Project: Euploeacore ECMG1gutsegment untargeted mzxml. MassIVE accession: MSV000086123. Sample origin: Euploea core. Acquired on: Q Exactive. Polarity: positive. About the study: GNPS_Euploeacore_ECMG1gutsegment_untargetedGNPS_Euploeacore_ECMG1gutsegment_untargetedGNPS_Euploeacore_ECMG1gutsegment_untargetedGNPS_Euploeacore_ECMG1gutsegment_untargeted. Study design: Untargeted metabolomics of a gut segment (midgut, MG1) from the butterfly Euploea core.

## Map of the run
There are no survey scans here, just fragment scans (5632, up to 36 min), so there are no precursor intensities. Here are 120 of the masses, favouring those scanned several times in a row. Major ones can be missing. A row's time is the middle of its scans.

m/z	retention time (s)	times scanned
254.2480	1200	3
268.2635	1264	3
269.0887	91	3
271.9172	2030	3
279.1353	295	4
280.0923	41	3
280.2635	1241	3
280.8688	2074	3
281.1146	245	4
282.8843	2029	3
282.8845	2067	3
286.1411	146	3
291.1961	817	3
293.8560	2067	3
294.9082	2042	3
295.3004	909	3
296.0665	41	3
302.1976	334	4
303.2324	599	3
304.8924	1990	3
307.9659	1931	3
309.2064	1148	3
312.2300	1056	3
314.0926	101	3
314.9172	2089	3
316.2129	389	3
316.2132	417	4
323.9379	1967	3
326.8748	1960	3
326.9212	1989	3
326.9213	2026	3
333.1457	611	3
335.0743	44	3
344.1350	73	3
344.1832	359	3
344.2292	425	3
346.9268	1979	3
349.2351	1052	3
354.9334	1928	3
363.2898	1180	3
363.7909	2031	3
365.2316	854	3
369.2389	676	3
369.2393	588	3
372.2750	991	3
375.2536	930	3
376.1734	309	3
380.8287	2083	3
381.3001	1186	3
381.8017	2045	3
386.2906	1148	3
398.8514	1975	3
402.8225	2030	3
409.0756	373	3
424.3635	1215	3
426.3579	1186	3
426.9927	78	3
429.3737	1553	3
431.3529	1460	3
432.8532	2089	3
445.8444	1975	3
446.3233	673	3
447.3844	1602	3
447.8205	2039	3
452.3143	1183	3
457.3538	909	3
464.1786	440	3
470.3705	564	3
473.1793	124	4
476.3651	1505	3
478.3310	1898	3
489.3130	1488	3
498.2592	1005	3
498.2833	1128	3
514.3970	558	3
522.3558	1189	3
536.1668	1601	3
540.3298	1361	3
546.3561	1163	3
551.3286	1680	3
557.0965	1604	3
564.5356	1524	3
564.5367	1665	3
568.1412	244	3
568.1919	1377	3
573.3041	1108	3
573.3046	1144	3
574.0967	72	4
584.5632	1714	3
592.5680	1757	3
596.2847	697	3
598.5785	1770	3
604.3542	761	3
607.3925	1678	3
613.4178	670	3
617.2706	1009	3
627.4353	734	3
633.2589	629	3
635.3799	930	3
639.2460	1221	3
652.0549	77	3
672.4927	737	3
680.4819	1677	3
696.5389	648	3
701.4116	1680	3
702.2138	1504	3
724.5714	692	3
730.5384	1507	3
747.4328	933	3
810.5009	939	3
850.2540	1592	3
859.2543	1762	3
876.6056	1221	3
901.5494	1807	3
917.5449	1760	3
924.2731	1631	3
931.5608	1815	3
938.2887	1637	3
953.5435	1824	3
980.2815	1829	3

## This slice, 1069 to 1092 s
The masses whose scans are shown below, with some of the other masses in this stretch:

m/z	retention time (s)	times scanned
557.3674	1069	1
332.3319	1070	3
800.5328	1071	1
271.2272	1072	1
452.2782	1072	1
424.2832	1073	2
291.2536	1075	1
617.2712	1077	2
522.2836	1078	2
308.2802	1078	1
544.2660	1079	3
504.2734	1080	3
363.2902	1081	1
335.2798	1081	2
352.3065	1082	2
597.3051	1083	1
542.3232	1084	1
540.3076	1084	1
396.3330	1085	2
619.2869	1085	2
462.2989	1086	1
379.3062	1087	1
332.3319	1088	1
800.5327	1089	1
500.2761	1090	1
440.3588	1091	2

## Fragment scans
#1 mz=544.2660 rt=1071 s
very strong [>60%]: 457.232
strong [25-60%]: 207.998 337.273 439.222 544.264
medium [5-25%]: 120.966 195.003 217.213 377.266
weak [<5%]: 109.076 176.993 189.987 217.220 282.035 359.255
Likely the lipid LPS 18:2 (C24H44NO9P, [M+Na]+).
Peaks:
176.993 = C3H7NaO5P+
195.003 = C3H9NaO6P+
207.998 = C3H8NNaO6P+
359.255 = C21H36NaO3+
377.266 = C21H38NaO4+
439.222 = C21H37NaO6P+
457.232 = C21H39NaO7P+
544.264 = C24H44NNaO9P+ precursor

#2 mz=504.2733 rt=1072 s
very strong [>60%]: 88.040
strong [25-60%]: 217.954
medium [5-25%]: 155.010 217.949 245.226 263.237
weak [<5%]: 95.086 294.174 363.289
Tentatively the lipid LPS 18:2 (C24H44NO9P, [M+H-H2O]+). This ion alone may not settle the call.
Peaks:
88.040 = C3H6NO2+
155.010 = C3H8O5P+
245.226 = C18H29+
263.237 = C18H31O+
363.289 = C23H39O3+

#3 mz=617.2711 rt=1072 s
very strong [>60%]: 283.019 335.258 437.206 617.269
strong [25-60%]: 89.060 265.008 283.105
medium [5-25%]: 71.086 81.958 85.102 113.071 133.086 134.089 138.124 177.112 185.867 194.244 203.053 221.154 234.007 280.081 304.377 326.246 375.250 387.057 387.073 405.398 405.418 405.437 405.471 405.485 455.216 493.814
Likely the lipid LPI 18:3 (C27H47O12P, [M+Na]+). This scan alone may not settle the call.
Peaks:
71.086 = C5H11+
85.102 = C6H13+
89.060 = C4H9O2+
133.086 = C6H13O3+
177.112 = C8H17O4+
203.053 = C6H12NaO6+
221.154 = C14H21O2+
265.008 = C6H11NaO8P+
283.019 = C6H13NaO9P+
335.258 = C21H35O3+
375.250 = C21H36NaO4+
437.206 = C21H35NaO6P+
455.216 = C21H37NaO7P+
617.269 = C27H47NaO12P+ precursor

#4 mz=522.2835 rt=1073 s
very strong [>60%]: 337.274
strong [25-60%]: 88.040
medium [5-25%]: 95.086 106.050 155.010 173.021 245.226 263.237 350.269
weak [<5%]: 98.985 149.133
Tentatively the lipid LPS 18:2 (C24H44NO9P, [M+H]+).
Peaks:
88.040 = C3H6NO2+
95.086 = C7H11+
106.050 = C3H8NO3+
155.010 = C3H8O5P+
173.021 = C3H10O6P+
245.226 = C18H29+
263.237 = C18H31O+
337.274 = C21H37O3+
350.269 = C21H36NO3+

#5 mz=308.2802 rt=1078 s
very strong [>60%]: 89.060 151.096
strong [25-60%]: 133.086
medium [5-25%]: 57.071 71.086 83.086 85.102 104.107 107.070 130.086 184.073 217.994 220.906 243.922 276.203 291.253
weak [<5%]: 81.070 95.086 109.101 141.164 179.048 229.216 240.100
Tentatively 2-[2-(2-decoxyethoxy)ethoxy]ethanol, CCCCCCCCCCOCCOCCOCCO or a related isomer (C16H34O4, [M+NH4]+). Class: Organooxygen compounds.
Peaks:
57.071 = C4H9+
71.086 = C5H11+
81.070 = C6H9+
83.086 = C6H11+
85.102 = C6H13+
107.070 = C4H11O3+
109.101 = C8H13+
141.164 = C10H21+
151.096 = C6H15O4+
291.253 = C16H35O4+

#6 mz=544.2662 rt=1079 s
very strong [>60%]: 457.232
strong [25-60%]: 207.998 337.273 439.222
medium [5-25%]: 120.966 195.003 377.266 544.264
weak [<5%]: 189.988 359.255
Likely the lipid LPS 18:2 (C24H44NO9P, [M+Na]+).
Peaks:
189.988 = C3H6NNaO5P+
195.003 = C3H9NaO6P+
207.998 = C3H8NNaO6P+
359.255 = C21H36NaO3+
377.266 = C21H38NaO4+
439.222 = C21H37NaO6P+
457.232 = C21H39NaO7P+
544.264 = C24H44NNaO9P+ precursor

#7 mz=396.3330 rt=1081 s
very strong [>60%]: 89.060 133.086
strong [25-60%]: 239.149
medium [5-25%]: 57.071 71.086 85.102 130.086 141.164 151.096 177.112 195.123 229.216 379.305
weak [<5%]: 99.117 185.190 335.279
Tentatively 2-[2-[2-[2-(2-decoxyethoxy)ethoxy]ethoxy]ethoxy]ethanol, CCCCCCCCCCOCCOCCOCCOCCOCCO or a related isomer (C20H42O6, [M+NH4]+). Class: Organooxygen compounds.
Peaks:
57.071 = C4H9+
71.086 = C5H11+
85.102 = C6H13+
89.060 = C4H9O2+
133.086 = C6H13O3+
141.164 = C10H21+
151.096 = C6H15O4+
177.112 = C8H17O4+
185.190 = C12H25O+
195.123 = C8H19O5+
239.149 = C10H23O6+
379.305 = C20H43O6+

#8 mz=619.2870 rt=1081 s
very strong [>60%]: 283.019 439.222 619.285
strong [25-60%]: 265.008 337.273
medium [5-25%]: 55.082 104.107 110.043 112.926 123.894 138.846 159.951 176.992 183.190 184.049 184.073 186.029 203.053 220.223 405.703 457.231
Tentatively the lipid LPI 18:2 (C27H49O12P, [M+Na]+).
Peaks:
176.992 = C3H7NaO5P+
203.053 = C6H12NaO6+
265.008 = C6H11NaO8P+
283.019 = C6H13NaO9P+
439.222 = C21H37NaO6P+
457.231 = C21H39NaO7P+
619.285 = C27H49NaO12P+ precursor

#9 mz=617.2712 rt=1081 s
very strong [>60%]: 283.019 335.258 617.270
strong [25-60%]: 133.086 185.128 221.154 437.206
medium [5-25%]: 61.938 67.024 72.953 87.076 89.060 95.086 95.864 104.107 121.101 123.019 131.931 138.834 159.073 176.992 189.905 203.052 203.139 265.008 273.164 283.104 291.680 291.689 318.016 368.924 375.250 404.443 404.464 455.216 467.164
Losses from the precursor: C6H12O6 to 437.206. Low-mass fragments fit 123.019 C5H3N2O2+, 121.101 C9H13+, 104.107 C5H14NO+, 95.086 C7H11+, 89.060 C4H9O2+. Possible markers: 89.060 (polyethylene glycol unit). Ranked ion formulas (unconfirmed): C31H41N2O11+, score 0.08. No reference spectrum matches.

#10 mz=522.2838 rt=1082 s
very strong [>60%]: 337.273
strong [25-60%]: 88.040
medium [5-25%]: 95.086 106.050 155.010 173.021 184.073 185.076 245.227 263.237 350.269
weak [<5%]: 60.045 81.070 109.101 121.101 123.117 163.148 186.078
Likely the lipid LPS 18:2 (C24H44NO9P, [M+H]+). This ion alone may not settle the call.
Peaks:
81.070 = C6H9+
88.040 = C3H6NO2+
95.086 = C7H11+
106.050 = C3H8NO3+
109.101 = C8H13+
155.010 = C3H8O5P+
173.021 = C3H10O6P+
184.073 = C5H15NO4P+
245.227 = C18H29+
263.237 = C18H31O+
337.273 = C21H37O3+
350.269 = C21H36NO3+

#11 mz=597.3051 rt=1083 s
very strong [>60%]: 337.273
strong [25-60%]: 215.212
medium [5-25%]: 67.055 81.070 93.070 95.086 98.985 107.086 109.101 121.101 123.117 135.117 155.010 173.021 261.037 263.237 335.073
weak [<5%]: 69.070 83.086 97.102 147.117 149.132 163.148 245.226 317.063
Comes out with scan 8, and together they fit one molecule, C27H49O12P, as [M+Na]+ there and [M+H]+ here. Tentatively the lipid LPI 18:2 (C27H49O12P, [M+H]+).
Peaks:
67.055 = C5H7+
81.070 = C6H9+
93.070 = C7H9+
95.086 = C7H11+
98.985 = H4O4P+
107.086 = C8H11+
109.101 = C8H13+
121.101 = C9H13+
123.117 = C9H15+
135.117 = C10H15+
147.117 = C11H15+
149.132 = C11H17+
155.010 = C3H8O5P+
173.021 = C3H10O6P+
261.037 = C6H14O9P+
263.237 = C18H31O+
335.073 = C9H20O11P+
337.273 = C21H37O3+

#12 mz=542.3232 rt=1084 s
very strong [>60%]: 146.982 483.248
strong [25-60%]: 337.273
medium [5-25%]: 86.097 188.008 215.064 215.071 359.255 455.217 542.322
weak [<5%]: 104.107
Likely formula C26H50NO7P ([M+Na]+, ion C26H50NNaO7P+). Class: Glycerophospholipids.
Peaks:
86.097 = C5H12N+
146.982 = C2H5NaO4P+
188.008 = C4H8NNaO4P+
215.071 = C13H11O3+
359.255 = C21H36NaO3+
455.217 = C21H37NaO7P+
483.248 = C23H41NaO7P+
542.322 = C26H50NNaO7P+ precursor

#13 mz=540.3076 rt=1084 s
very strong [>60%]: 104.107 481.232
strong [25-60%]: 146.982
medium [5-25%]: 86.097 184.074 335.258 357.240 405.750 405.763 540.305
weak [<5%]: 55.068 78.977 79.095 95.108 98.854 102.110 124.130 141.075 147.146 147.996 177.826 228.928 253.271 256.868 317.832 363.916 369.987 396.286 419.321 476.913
Likely formula C26H48NO7P ([M+Na]+, ion C26H48NNaO7P+). Class: Glycerophospholipids.
Peaks:
86.097 = C5H12N+
104.107 = C5H14NO+
146.982 = C2H5NaO4P+
481.232 = C23H39NaO7P+
540.305 = C26H48NNaO7P+ precursor

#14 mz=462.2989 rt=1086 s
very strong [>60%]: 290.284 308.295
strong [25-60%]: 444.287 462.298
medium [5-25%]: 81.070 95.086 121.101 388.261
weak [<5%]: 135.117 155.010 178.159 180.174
Likely the lipid LPE O-18:3 (C23H44NO6P, [M+H]+).
Peaks:
81.070 = C6H9+
95.086 = C7H11+
121.101 = C9H13+
155.010 = C3H8O5P+
290.284 = C20H36N+
308.295 = C20H38NO+
388.261 = C20H39NO4P+
444.287 = C23H43NO5P+
462.298 = C23H45NO6P+ precursor

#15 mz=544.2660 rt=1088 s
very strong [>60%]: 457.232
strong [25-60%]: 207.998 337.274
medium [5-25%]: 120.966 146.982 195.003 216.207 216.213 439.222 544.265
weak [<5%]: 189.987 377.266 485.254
Likely the lipid LPS 18:2 (C24H44NO9P, [M+Na]+).
Peaks:
146.982 = C2H5NaO4P+
195.003 = C3H9NaO6P+
207.998 = C3H8NNaO6P+
337.274 = C21H37O3+
439.222 = C21H37NaO6P+
457.232 = C21H39NaO7P+
544.265 = C24H44NNaO9P+ precursor

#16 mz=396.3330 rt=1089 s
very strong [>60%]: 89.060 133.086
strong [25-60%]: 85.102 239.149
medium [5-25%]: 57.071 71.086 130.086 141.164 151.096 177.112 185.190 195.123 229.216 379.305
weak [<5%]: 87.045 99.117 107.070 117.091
Tentatively 2-[2-[2-[2-(2-decoxyethoxy)ethoxy]ethoxy]ethoxy]ethanol, CCCCCCCCCCOCCOCCOCCOCCOCCO or a related isomer (C20H42O6, [M+NH4]+). Class: Organooxygen compounds.
Peaks:
57.071 = C4H9+
71.086 = C5H11+
85.102 = C6H13+
89.060 = C4H9O2+
133.086 = C6H13O3+
141.164 = C10H21+
151.096 = C6H15O4+
177.112 = C8H17O4+
185.190 = C12H25O+
195.123 = C8H19O5+
239.149 = C10H23O6+
379.305 = C20H43O6+

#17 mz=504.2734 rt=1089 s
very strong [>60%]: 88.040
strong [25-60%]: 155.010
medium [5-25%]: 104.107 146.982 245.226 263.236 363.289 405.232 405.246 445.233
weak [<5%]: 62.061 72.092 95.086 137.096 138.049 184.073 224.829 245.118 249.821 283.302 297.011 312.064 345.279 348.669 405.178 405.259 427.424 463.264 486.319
Low-mass fragments fit 104.107 C5H14NO+, 88.040 C3H6NO2+. Possible markers: 104.107 (choline). No formula scored well. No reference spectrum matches.

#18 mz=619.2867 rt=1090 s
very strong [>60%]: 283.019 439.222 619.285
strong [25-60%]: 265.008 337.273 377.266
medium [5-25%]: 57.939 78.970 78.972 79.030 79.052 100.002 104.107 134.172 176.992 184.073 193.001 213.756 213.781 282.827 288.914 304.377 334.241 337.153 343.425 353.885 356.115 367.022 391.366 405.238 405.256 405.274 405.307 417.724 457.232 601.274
Tentatively the lipid LPI 18:2 (C27H49O12P, [M+Na]+).
Peaks:
176.992 = C3H7NaO5P+
265.008 = C6H11NaO8P+
283.019 = C6H13NaO9P+
337.153 = C16H27NaO4P+
377.266 = C21H38NaO4+
405.256 = C24H38O3P+
405.274 = C19H43NaO5P+
439.222 = C21H37NaO6P+
457.232 = C21H39NaO7P+
601.274 = C27H47NaO11P+
619.285 = C27H49NaO12P+ precursor

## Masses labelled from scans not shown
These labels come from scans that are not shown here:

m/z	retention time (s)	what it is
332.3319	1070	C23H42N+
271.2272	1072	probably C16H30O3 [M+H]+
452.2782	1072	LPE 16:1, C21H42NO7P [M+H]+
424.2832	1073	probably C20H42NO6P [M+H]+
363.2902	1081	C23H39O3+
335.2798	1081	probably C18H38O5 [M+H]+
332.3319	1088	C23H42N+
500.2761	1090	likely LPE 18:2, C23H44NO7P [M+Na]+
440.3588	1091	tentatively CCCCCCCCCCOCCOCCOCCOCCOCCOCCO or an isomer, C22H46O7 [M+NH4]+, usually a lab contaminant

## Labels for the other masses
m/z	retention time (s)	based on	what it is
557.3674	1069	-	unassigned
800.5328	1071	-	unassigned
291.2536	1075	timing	probably [M+H]+ of the molecule that gives 308.2802 (tentatively 2-[2-(2-decoxyethoxy)ethoxy]ethanol or an isomer), usually a lab contaminant
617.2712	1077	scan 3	likely LPI 18:3, C27H47O12P [M+Na]+
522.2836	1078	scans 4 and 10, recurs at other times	likely LPS 18:2, C24H44NO9P [M+H]+ (perhaps background, or a peak's tail)
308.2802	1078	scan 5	tentatively 2-[2-(2-decoxyethoxy)ethoxy]ethanol or an isomer, C16H34O4 [M+NH4]+, usually a lab contaminant
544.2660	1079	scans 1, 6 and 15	likely LPS 18:2, C24H44NO9P [M+Na]+
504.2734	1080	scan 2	tentatively LPS 18:2, C24H44NO9P [M+H-H2O]+
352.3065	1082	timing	probably [M+NH4]+ of the molecule that gives 335.2798 (C18H38O5)
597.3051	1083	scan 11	tentatively LPI 18:2, C27H49O12P [M+H]+
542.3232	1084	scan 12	probably C26H50NO7P [M+Na]+
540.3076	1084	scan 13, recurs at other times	probably C26H48NO7P [M+Na]+ (perhaps background, or a peak's tail)
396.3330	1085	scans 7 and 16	tentatively 2-[2-[2-[2-(2-decoxyethoxy)ethoxy]ethoxy]ethoxy]ethanol or an isomer, C20H42O6 [M+NH4]+, usually a lab contaminant
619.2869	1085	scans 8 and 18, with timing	probably [M+Na]+ of the molecule that gives 597.3051 (tentatively LPI 18:2)
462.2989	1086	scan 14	likely LPE O-18:3, C23H44NO6P [M+H]+
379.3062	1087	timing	probably [M+H]+ of the molecule that gives 396.3330 (C20H42O6), usually a lab contaminant
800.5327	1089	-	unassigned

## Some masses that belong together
- At 1078 s, 2 masses probably come from one molecule, tentatively 2-[2-(2-decoxyethoxy)ethoxy]ethanol or an isomer (C16H34O4), usually a lab contaminant: 308.2802 [M+NH4]+ and 291.2536 [M+H]+.
- At 1081 s, 2 masses probably come from one molecule, C18H38O5: 335.2798 [M+H]+ and 352.3065 [M+NH4]+.
- At 1083 s, 2 masses probably come from one molecule, tentatively LPI 18:2 (C27H49O12P): 597.3051 [M+H]+ and 619.2869 [M+Na]+.
- At 1085 s, 2 masses probably come from one molecule, tentatively 2-[2-[2-[2-(2-decoxyethoxy)ethoxy]ethoxy]ethoxy]ethanol or an isomer (C20H42O6), usually a lab contaminant: 396.3330 [M+NH4]+ and 379.3062 [M+H]+.